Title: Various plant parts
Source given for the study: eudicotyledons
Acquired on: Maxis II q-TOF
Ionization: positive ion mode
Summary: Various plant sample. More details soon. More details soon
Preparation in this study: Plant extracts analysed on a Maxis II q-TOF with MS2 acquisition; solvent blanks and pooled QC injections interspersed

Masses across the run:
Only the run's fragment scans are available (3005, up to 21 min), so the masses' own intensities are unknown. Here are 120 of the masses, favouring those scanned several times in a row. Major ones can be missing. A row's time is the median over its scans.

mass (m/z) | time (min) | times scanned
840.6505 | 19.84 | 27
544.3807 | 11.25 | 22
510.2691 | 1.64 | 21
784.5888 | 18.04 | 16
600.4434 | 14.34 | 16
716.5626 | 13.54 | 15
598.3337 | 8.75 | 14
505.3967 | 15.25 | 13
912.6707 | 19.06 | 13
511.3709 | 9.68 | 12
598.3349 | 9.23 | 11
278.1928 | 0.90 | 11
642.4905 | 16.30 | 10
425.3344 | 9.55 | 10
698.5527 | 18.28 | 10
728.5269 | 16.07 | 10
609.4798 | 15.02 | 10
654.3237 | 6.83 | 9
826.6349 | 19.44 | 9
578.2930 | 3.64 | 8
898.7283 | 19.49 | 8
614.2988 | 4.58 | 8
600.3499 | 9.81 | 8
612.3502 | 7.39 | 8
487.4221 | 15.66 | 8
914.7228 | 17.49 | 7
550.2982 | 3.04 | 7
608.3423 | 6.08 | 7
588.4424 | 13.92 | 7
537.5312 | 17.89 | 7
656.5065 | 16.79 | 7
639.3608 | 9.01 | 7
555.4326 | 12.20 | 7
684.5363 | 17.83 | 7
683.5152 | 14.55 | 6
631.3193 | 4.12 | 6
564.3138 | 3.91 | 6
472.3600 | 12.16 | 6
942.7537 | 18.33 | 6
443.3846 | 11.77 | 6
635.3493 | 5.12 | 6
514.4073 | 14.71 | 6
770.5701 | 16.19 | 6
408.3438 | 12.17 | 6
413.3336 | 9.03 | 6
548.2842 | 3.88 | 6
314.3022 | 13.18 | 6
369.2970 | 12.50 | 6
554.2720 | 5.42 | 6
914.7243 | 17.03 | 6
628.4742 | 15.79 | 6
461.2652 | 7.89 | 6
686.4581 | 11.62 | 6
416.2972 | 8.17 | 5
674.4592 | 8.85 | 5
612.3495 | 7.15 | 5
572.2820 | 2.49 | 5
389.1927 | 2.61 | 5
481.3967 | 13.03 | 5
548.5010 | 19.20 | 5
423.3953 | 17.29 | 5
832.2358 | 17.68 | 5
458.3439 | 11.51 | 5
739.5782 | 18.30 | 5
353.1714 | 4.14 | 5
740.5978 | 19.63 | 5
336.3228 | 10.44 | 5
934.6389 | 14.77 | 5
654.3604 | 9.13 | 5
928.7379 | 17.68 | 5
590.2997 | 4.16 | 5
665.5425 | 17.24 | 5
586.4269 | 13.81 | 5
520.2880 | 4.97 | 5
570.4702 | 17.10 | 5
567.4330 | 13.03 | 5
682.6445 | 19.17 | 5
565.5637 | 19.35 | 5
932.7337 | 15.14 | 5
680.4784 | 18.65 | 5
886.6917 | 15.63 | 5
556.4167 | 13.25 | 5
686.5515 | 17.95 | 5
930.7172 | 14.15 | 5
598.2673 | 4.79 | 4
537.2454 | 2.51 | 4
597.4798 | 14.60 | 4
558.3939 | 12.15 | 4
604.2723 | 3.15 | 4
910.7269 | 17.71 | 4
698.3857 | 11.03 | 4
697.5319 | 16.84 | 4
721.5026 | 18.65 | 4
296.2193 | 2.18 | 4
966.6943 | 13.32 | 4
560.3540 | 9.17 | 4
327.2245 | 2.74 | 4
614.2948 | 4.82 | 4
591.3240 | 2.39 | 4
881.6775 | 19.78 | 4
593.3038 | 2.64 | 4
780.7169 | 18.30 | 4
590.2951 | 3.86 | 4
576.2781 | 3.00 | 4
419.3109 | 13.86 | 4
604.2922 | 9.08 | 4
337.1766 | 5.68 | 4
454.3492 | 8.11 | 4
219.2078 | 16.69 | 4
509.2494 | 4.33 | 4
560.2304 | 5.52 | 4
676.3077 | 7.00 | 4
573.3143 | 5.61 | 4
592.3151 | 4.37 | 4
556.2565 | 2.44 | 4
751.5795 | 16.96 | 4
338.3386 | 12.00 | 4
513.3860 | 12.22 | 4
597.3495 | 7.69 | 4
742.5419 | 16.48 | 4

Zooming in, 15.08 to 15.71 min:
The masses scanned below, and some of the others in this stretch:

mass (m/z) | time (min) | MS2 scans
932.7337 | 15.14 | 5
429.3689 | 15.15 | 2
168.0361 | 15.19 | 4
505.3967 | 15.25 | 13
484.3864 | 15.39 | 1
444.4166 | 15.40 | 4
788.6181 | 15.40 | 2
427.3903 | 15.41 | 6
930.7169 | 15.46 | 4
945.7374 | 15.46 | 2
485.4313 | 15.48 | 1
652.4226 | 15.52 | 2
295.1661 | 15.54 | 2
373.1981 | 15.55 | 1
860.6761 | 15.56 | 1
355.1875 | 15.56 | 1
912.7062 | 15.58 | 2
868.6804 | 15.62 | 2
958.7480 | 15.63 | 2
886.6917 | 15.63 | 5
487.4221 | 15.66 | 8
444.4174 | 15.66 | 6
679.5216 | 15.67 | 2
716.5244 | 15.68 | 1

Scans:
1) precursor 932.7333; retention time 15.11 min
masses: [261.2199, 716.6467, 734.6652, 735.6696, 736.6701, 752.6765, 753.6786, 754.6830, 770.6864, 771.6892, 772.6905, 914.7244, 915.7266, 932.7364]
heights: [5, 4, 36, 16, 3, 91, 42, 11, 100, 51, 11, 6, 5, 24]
Neutral losses: C6H10O5 to 770.6864, C6H12O6 to 752.6765.

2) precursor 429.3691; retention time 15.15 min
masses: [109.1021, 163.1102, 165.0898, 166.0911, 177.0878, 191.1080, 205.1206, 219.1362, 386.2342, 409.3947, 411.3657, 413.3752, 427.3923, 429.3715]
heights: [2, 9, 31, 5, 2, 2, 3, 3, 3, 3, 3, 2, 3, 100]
Ion formula probably C29H49O2+. A better scan would help confirm this.
Peak formulas, by exact mass:
109.1021 C8H13+
163.1102 C11H15O+
165.0898 C10H13O2+
191.1080 C12H15O2+
205.1206 C13H17O2+
219.1362 C14H19O2+
411.3657 C29H47O+ (loss of H2O)
429.3715 C29H49O2+ precursor

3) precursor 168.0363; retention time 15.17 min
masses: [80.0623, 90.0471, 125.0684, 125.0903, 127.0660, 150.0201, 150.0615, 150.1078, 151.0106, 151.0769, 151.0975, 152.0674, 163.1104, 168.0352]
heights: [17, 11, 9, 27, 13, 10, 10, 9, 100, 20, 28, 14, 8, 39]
Neutral losses: NH3 to 151.0106.

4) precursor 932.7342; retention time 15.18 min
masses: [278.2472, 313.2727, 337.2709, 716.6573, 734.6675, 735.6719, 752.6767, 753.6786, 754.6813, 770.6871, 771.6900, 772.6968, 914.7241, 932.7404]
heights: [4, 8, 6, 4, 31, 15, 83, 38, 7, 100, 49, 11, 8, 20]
Neutral losses: C6H10O5 to 770.6871, C6H12O6 to 752.6767.

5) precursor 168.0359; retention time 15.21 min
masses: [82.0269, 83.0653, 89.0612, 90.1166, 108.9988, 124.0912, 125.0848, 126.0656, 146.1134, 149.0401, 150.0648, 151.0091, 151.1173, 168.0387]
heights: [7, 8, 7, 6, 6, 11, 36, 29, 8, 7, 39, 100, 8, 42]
Neutral losses: NH3 to 151.0091. Low-mass fragments fit 89.0612 C4H9O2+.

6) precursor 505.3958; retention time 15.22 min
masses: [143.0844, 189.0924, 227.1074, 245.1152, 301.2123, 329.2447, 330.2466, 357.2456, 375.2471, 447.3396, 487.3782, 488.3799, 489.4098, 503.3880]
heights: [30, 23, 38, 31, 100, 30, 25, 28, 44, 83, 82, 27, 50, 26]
Not annotated.

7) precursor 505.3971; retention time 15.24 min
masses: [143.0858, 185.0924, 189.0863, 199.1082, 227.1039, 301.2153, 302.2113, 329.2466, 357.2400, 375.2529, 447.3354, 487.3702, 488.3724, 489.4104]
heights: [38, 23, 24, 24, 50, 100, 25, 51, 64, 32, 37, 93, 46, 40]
Formula candidates: C30H53N2O4+, score 0.51. If C30H53N2O4+: assigned ions: 375.2529 C23H35O4+, 302.2113 C19H28NO2+, 301.2153 C20H29O2+, 199.1082 C9H15N2O3+, 189.0863 C7H13N2O4+, 185.0924 C8H13N2O3+, 143.0858 C11H11+.

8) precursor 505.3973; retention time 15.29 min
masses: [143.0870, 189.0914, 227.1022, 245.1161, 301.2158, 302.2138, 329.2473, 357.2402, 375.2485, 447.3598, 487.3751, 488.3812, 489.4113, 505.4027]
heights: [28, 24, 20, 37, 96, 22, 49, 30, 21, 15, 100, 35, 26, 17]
Ion formula probably C30H53N2O4+. Another ion of the same compound would help confirm this.
Peak formulas, by exact mass:
143.0870 C11H11+
189.0914 C12H13O2+
227.1022 C10H15N2O4+
245.1161 C15H17O3+
301.2158 C20H29O2+
302.2138 C19H28NO2+
329.2473 C22H33O2+ (loss of C8H20N2O2)
375.2485 C23H35O4+ (loss of C7H18N2)
447.3598 C27H47N2O3+ (loss of C3H6O)
505.4027 C30H53N2O4+ precursor

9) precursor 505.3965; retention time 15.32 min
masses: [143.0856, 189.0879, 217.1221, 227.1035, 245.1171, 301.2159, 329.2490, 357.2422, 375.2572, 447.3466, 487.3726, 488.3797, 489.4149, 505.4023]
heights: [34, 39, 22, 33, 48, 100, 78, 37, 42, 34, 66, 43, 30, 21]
Ion formula probably C30H53N2O4+. Another ion of the same compound would help confirm this.
Peak formulas, by exact mass:
143.0856 C11H11+
189.0879 C7H13N2O4+
217.1221 C14H17O2+
227.1035 C10H15N2O4+
245.1171 C15H17O3+
301.2159 C20H29O2+
329.2490 C22H33O2+ (loss of C8H20N2O2)
447.3466 C28H47O4+ (loss of C2H6N2)
505.4023 C30H53N2O4+ precursor

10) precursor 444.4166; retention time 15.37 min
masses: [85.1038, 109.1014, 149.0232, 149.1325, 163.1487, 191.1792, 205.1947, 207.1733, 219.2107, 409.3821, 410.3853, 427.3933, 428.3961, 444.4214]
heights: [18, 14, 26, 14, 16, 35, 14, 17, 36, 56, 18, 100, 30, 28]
Ion C30H54NO+, likely [M+NH4]+ of C30H50O; structure open. A better scan would help confirm this.
Peak formulas, by exact mass:
109.1014 C8H13+
149.1325 C11H17+
163.1487 C12H19+
191.1792 C14H23+
205.1947 C15H25+
207.1733 C14H23O+
219.2107 C16H27+
409.3821 C30H49+ (loss of H2O + NH3)
427.3933 C30H51O+ (loss of NH3)
444.4214 C30H54NO+ precursor

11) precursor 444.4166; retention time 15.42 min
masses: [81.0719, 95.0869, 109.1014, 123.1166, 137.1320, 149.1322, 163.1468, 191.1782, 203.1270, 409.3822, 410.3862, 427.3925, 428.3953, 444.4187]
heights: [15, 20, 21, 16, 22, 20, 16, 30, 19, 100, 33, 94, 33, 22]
Ion C30H54NO+, likely [M+NH4]+ of C30H50O; structure open. Class: Prenol lipids.
Peak formulas, by exact mass:
95.0869 C7H11+
109.1014 C8H13+
123.1166 C9H15+
137.1320 C10H17+
149.1322 C11H17+
163.1468 C12H19+
191.1782 C14H23+
409.3822 C30H49+ (loss of H2O + NH3)
427.3925 C30H51O+ (loss of NH3)
444.4187 C30H54NO+ precursor

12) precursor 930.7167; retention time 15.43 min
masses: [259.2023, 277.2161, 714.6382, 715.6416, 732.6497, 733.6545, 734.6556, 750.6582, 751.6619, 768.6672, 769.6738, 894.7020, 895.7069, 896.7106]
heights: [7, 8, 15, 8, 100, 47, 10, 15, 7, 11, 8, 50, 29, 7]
Neutral losses: 2 H2O to 894.7020, C6H10O5 to 768.6672, C6H12O6 to 750.6582.

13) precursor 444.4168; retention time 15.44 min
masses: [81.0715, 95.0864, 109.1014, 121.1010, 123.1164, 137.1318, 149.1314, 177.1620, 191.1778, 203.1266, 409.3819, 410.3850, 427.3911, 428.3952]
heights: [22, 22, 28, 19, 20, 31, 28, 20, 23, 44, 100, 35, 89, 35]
Ion C30H54NO+, likely [M+NH4]+ of C30H50O; structure open. Class: Prenol lipids.
Peak formulas, by exact mass:
81.0715 C6H9+
95.0864 C7H11+
109.1014 C8H13+
121.1010 C9H13+
123.1164 C9H15+
137.1318 C10H17+
149.1314 C11H17+
177.1620 C13H21+
191.1778 C14H23+
409.3819 C30H49+ (loss of H2O + NH3)
427.3911 C30H51O+ (loss of NH3)

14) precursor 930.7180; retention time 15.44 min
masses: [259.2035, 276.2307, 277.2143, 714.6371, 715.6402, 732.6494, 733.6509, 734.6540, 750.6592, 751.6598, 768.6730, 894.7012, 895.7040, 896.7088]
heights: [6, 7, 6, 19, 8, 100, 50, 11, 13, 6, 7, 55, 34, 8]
Neutral losses: 2 H2O to 894.7012, C6H12O6 to 750.6592.

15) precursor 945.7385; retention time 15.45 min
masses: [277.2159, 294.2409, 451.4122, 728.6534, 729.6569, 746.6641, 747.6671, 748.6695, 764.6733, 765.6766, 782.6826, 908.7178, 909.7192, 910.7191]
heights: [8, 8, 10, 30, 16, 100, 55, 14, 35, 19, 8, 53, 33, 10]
Neutral losses: 2 H2O to 909.7192, C6H12O6 to 765.6766.

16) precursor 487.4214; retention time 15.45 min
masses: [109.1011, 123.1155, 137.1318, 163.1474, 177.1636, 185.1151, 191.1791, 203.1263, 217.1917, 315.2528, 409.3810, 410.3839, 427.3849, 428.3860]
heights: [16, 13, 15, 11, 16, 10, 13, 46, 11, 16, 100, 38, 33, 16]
No confident match or formula.

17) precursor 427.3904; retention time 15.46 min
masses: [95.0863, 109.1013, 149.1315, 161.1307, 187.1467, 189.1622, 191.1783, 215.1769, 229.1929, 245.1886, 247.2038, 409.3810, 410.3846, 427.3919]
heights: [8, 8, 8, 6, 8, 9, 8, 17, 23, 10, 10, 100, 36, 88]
Ion C30H51O+, likely [M+H]+ of C30H50O; structure open.
Peak formulas, by exact mass:
95.0863 C7H11+
109.1013 C8H13+
149.1315 C11H17+
161.1307 C12H17+
187.1467 C14H19+
189.1622 C14H21+
191.1783 C14H23+
215.1769 C16H23+
229.1929 C17H25+ (loss of C13H26O)
245.1886 C17H25O+ (loss of C13H26)
247.2038 C17H27O+ (loss of C13H24)
409.3810 C30H49+ (loss of H2O)
427.3919 C30H51O+ precursor

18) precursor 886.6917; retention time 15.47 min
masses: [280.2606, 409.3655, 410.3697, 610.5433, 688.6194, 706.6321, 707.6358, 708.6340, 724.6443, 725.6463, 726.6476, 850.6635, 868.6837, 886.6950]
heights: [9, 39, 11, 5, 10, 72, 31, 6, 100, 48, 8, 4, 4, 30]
Neutral losses: C6H10O5 to 724.6443, C6H12O6 to 706.6321.

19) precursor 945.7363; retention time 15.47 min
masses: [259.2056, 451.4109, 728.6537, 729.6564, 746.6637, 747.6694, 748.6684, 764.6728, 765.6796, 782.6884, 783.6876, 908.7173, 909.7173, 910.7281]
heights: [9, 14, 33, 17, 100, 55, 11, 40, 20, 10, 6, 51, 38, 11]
Neutral losses: 2 H2O to 909.7173, C6H12O6 to 765.6796.

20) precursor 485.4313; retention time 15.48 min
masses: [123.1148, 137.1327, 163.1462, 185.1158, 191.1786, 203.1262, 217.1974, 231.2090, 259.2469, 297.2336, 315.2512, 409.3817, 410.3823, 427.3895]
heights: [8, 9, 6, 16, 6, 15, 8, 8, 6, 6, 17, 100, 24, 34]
Low-mass fragments fit 137.1327 C10H17+. Formula candidates: C28H57N2O4+, score 0.39.

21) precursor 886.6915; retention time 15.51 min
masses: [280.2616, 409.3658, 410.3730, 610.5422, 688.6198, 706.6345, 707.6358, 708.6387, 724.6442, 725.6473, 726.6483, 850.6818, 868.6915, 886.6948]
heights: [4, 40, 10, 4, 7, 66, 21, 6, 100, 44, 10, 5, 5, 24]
Tentatively the lipid HexCer 44:2;O5 (C50H95NO11, [M+H]+). A better scan would help confirm this.
Peak formulas, by exact mass:
409.3658 C26H49O3+
610.5422 C37H72NO5+
688.6198 C44H82NO4+ (loss of C6H14O7)
706.6345 C44H84NO5+ (loss of C6H12O6)
724.6442 C44H86NO6+ (loss of C6H10O5)
850.6818 C50H92NO9+ (loss of 2 H2O)
868.6915 C50H94NO10+ (loss of H2O)
886.6948 C50H96NO11+ precursor

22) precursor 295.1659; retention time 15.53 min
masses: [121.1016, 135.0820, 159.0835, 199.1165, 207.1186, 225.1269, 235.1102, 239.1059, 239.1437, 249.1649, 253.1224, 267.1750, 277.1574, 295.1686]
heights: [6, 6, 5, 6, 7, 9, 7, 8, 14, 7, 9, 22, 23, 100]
Formula candidates: C20H23O2+, score 0.67. If C20H23O2+: assigned ions: 277.1574 C20H21O+, 267.1750 C19H23O+, 253.1224 C17H17O2+, 249.1649 C19H21+, 239.1437 C17H19O+, 239.1059 C16H15O2+, 235.1102 C17H15O+, 225.1269 C16H17O+, 207.1186 C16H15+, 135.0820 C9H11O+, 121.1016 C9H13+.

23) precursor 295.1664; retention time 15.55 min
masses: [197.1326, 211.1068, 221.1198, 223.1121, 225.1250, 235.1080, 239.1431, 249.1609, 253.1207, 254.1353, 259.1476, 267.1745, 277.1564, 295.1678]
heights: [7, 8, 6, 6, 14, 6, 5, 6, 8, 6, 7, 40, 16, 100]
Neutral losses: H2O to 277.1564, C3H6 to 253.1207, CH2O2 to 249.1609. Formula candidates: C20H23O2+, score 0.68. If C20H23O2+: fragment formulas: 277.1564 C20H21O+, 267.1745 C19H23O+, 259.1476 C20H19+, 253.1207 C17H17O2+, 249.1609 C19H21+, 239.1431 C17H19O+, 225.1250 C16H17O+, 223.1121 C16H15O+, 197.1326 C15H17+.

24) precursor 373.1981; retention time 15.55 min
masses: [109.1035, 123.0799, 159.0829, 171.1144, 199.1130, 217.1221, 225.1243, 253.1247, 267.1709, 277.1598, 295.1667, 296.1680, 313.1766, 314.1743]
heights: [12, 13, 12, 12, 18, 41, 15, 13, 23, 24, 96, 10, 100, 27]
Ion formula probably C22H29O5+.
Peak formulas, by exact mass:
123.0799 C8H11O+
171.1144 C13H15+
199.1130 C14H15O+ (loss of C8H14O4)
217.1221 C14H17O2+ (loss of C8H12O3)
225.1243 C16H17O+ (loss of C6H12O4)
253.1247 C17H17O2+ (loss of C5H12O3)
267.1709 C19H23O+ (loss of C3H6O4)
277.1598 C20H21O+
295.1667 C20H23O2+ (loss of C2H6O3)
313.1766 C20H25O3+ (loss of C2H4O2)

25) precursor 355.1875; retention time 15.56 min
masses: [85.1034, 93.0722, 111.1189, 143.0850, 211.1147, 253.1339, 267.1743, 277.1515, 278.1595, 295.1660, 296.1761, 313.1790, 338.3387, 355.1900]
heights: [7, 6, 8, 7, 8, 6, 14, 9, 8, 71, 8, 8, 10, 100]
Ion formula probably C22H27O4+.
Peak formulas, by exact mass:
143.0850 C11H11+
267.1743 C19H23O+ (loss of C3H4O3)
295.1660 C20H23O2+ (loss of C2H4O2)
313.1790 C20H25O3+ (loss of C2H2O)
355.1900 C22H27O4+ precursor
Possible structures for C22H26O4 [M+H]+ (probability):
C#CC1(OC(C)=O)CCC2C3CC(=O)C4=CC(=O)CCC4C3CCC21C, p=14%
other, p=86%

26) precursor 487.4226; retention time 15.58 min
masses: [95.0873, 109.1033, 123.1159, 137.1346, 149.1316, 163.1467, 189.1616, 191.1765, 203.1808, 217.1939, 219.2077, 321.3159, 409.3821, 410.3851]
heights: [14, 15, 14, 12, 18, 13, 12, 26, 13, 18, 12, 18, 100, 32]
Formula candidates: C31H55N2O2+, score 0.21.

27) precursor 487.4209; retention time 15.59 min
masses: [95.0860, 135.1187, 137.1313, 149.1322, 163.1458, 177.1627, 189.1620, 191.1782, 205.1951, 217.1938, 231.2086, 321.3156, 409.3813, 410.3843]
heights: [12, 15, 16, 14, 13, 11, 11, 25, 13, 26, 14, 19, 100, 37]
Ion C32H55O3+, likely [M+H]+ of C32H54O3; structure open.
Peak formulas, by exact mass:
95.0860 C7H11+
137.1313 C10H17+
149.1322 C11H17+
177.1627 C13H21+
189.1620 C14H21+
191.1782 C14H23+
205.1951 C15H25+
217.1938 C16H25+
231.2086 C17H27+
321.3156 C22H41O+ (loss of C10H14O2)
409.3813 C30H49+ (loss of C2H6O3)

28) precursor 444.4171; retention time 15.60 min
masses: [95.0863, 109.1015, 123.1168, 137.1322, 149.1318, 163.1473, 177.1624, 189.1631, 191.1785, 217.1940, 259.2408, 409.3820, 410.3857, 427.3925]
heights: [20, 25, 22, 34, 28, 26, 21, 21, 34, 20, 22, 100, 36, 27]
Ion C30H54NO+, likely [M+NH4]+ of C30H50O; structure open. Class: Prenol lipids.
Peak formulas, by exact mass:
95.0863 C7H11+
109.1015 C8H13+
123.1168 C9H15+
137.1322 C10H17+
149.1318 C11H17+
163.1473 C12H19+
177.1624 C13H21+
189.1631 C14H21+
191.1785 C14H23+
217.1940 C16H25+
259.2408 C19H31+ (loss of C11H23NO)
409.3820 C30H49+ (loss of H2O + NH3)
427.3925 C30H51O+ (loss of NH3)

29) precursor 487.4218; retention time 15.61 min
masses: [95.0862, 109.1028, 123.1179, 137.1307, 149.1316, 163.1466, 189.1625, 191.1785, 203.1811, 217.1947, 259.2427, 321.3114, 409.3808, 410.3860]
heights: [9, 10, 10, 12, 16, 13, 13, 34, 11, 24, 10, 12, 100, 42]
Low-mass fragments fit 123.1179 C9H15+, 109.1028 C8H13+, 95.0862 C7H11+. Formula candidates: C31H55N2O2+, score 0.19.

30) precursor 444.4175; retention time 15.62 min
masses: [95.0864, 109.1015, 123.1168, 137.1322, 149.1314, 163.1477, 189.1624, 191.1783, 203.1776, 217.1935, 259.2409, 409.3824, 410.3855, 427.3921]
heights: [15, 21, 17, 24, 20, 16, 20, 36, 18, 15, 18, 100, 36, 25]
Ion C30H54NO+, likely [M+NH4]+ of C30H50O; structure open. Class: Prenol lipids.
Peak formulas, by exact mass:
95.0864 C7H11+
109.1015 C8H13+
123.1168 C9H15+
137.1322 C10H17+
149.1314 C11H17+
163.1477 C12H19+
189.1624 C14H21+
191.1783 C14H23+
203.1776 C15H23+
217.1935 C16H25+
259.2409 C19H31+ (loss of C11H23NO)
409.3824 C30H49+ (loss of H2O + NH3)
427.3921 C30H51O+ (loss of NH3)

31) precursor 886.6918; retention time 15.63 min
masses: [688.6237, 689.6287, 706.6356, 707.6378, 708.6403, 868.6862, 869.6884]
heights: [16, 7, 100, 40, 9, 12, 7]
Likely the lipid HexCer 44:2;O5 (C50H95NO11, [M+H]+). A better scan would help confirm this.
Peak formulas, by exact mass:
688.6237 C44H82NO4+ (loss of C6H14O7)
706.6356 C44H84NO5+ (loss of C6H12O6)
868.6862 C50H94NO10+ (loss of H2O)

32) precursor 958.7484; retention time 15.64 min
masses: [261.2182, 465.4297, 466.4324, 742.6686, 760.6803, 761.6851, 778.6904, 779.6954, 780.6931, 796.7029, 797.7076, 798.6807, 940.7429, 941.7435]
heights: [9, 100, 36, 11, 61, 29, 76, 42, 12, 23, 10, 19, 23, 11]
Neutral losses: H2O to 940.7429, C6H12O6 to 778.6904.

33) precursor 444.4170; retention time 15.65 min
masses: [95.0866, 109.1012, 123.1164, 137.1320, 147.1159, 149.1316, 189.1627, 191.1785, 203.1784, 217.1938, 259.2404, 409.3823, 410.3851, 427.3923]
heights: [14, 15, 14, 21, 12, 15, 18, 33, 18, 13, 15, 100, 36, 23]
Ion C30H54NO+, likely [M+NH4]+ of C30H50O; structure open. Class: Prenol lipids.
Peak formulas, by exact mass:
95.0866 C7H11+
109.1012 C8H13+
123.1164 C9H15+
137.1320 C10H17+
147.1159 C11H15+
149.1316 C11H17+
189.1627 C14H21+
191.1785 C14H23+
203.1784 C15H23+
217.1938 C16H25+
259.2404 C19H31+ (loss of C11H23NO)
409.3823 C30H49+ (loss of H2O + NH3)
427.3923 C30H51O+ (loss of NH3)

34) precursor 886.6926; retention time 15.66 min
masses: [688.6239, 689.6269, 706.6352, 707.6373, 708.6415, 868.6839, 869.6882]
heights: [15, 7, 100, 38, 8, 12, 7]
Likely the lipid HexCer 44:2;O5 (C50H95NO11, [M+H]+).
Peak formulas, by exact mass:
688.6239 C44H82NO4+ (loss of C6H14O7)
706.6352 C44H84NO5+ (loss of C6H12O6)
868.6839 C50H94NO10+ (loss of H2O)

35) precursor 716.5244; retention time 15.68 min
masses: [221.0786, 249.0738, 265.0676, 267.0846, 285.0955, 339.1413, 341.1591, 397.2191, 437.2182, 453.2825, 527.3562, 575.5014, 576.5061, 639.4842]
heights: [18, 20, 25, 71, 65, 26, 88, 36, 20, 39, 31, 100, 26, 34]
Level 3: PE 34:2 | C39H74NO8P | [M+H]+.
Peak formulas, by exact mass:
221.0786 C12H13O4+
575.5014 C37H67O4+ (loss of C2H8NO4P)

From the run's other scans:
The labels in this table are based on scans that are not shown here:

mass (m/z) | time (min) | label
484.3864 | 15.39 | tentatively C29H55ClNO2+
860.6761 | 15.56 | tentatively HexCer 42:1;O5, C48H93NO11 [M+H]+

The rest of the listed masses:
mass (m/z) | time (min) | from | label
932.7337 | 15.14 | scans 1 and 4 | unknown
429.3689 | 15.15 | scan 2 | tentatively C29H49O2+
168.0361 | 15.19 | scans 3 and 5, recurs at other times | unknown (perhaps background, or a peak's tail)
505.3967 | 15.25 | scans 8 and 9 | tentatively C30H53N2O4+
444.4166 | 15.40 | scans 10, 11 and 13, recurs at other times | probably C30H50O [M+NH4]+ (perhaps background, or a peak's tail)
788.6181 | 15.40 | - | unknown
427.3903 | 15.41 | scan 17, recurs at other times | probably C30H50O [M+H]+ (perhaps background, or a peak's tail)
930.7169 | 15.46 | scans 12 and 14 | unknown
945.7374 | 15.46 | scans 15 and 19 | unknown
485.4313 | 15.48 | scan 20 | unknown
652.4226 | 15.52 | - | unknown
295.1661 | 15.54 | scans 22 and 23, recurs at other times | unknown (perhaps background, or a peak's tail)
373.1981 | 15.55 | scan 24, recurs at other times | tentatively C22H29O5+ (perhaps background, or a peak's tail)
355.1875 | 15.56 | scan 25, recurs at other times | tentatively C22H27O4+ (perhaps background, or a peak's tail)
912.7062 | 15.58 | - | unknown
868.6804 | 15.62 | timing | probably [M+H-H2O]+ of the molecule that gives 886.6917 (likely HexCer 44:2;O5)
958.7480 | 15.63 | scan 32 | unknown
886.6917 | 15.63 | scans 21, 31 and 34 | likely HexCer 44:2;O5, C50H95NO11 [M+H]+
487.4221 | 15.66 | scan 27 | probably C32H54O3 [M+H]+
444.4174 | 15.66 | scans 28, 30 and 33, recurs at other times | probably C30H50O [M+NH4]+ (perhaps background, or a peak's tail)
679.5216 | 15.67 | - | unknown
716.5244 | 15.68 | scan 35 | PE 34:2, C39H74NO8P [M+H]+

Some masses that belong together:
- At 15.63 min, 2 masses probably come from one molecule, likely HexCer 44:2;O5 (C50H95NO11): 886.6917 [M+H]+ and 868.6804 [M+H-H2O]+.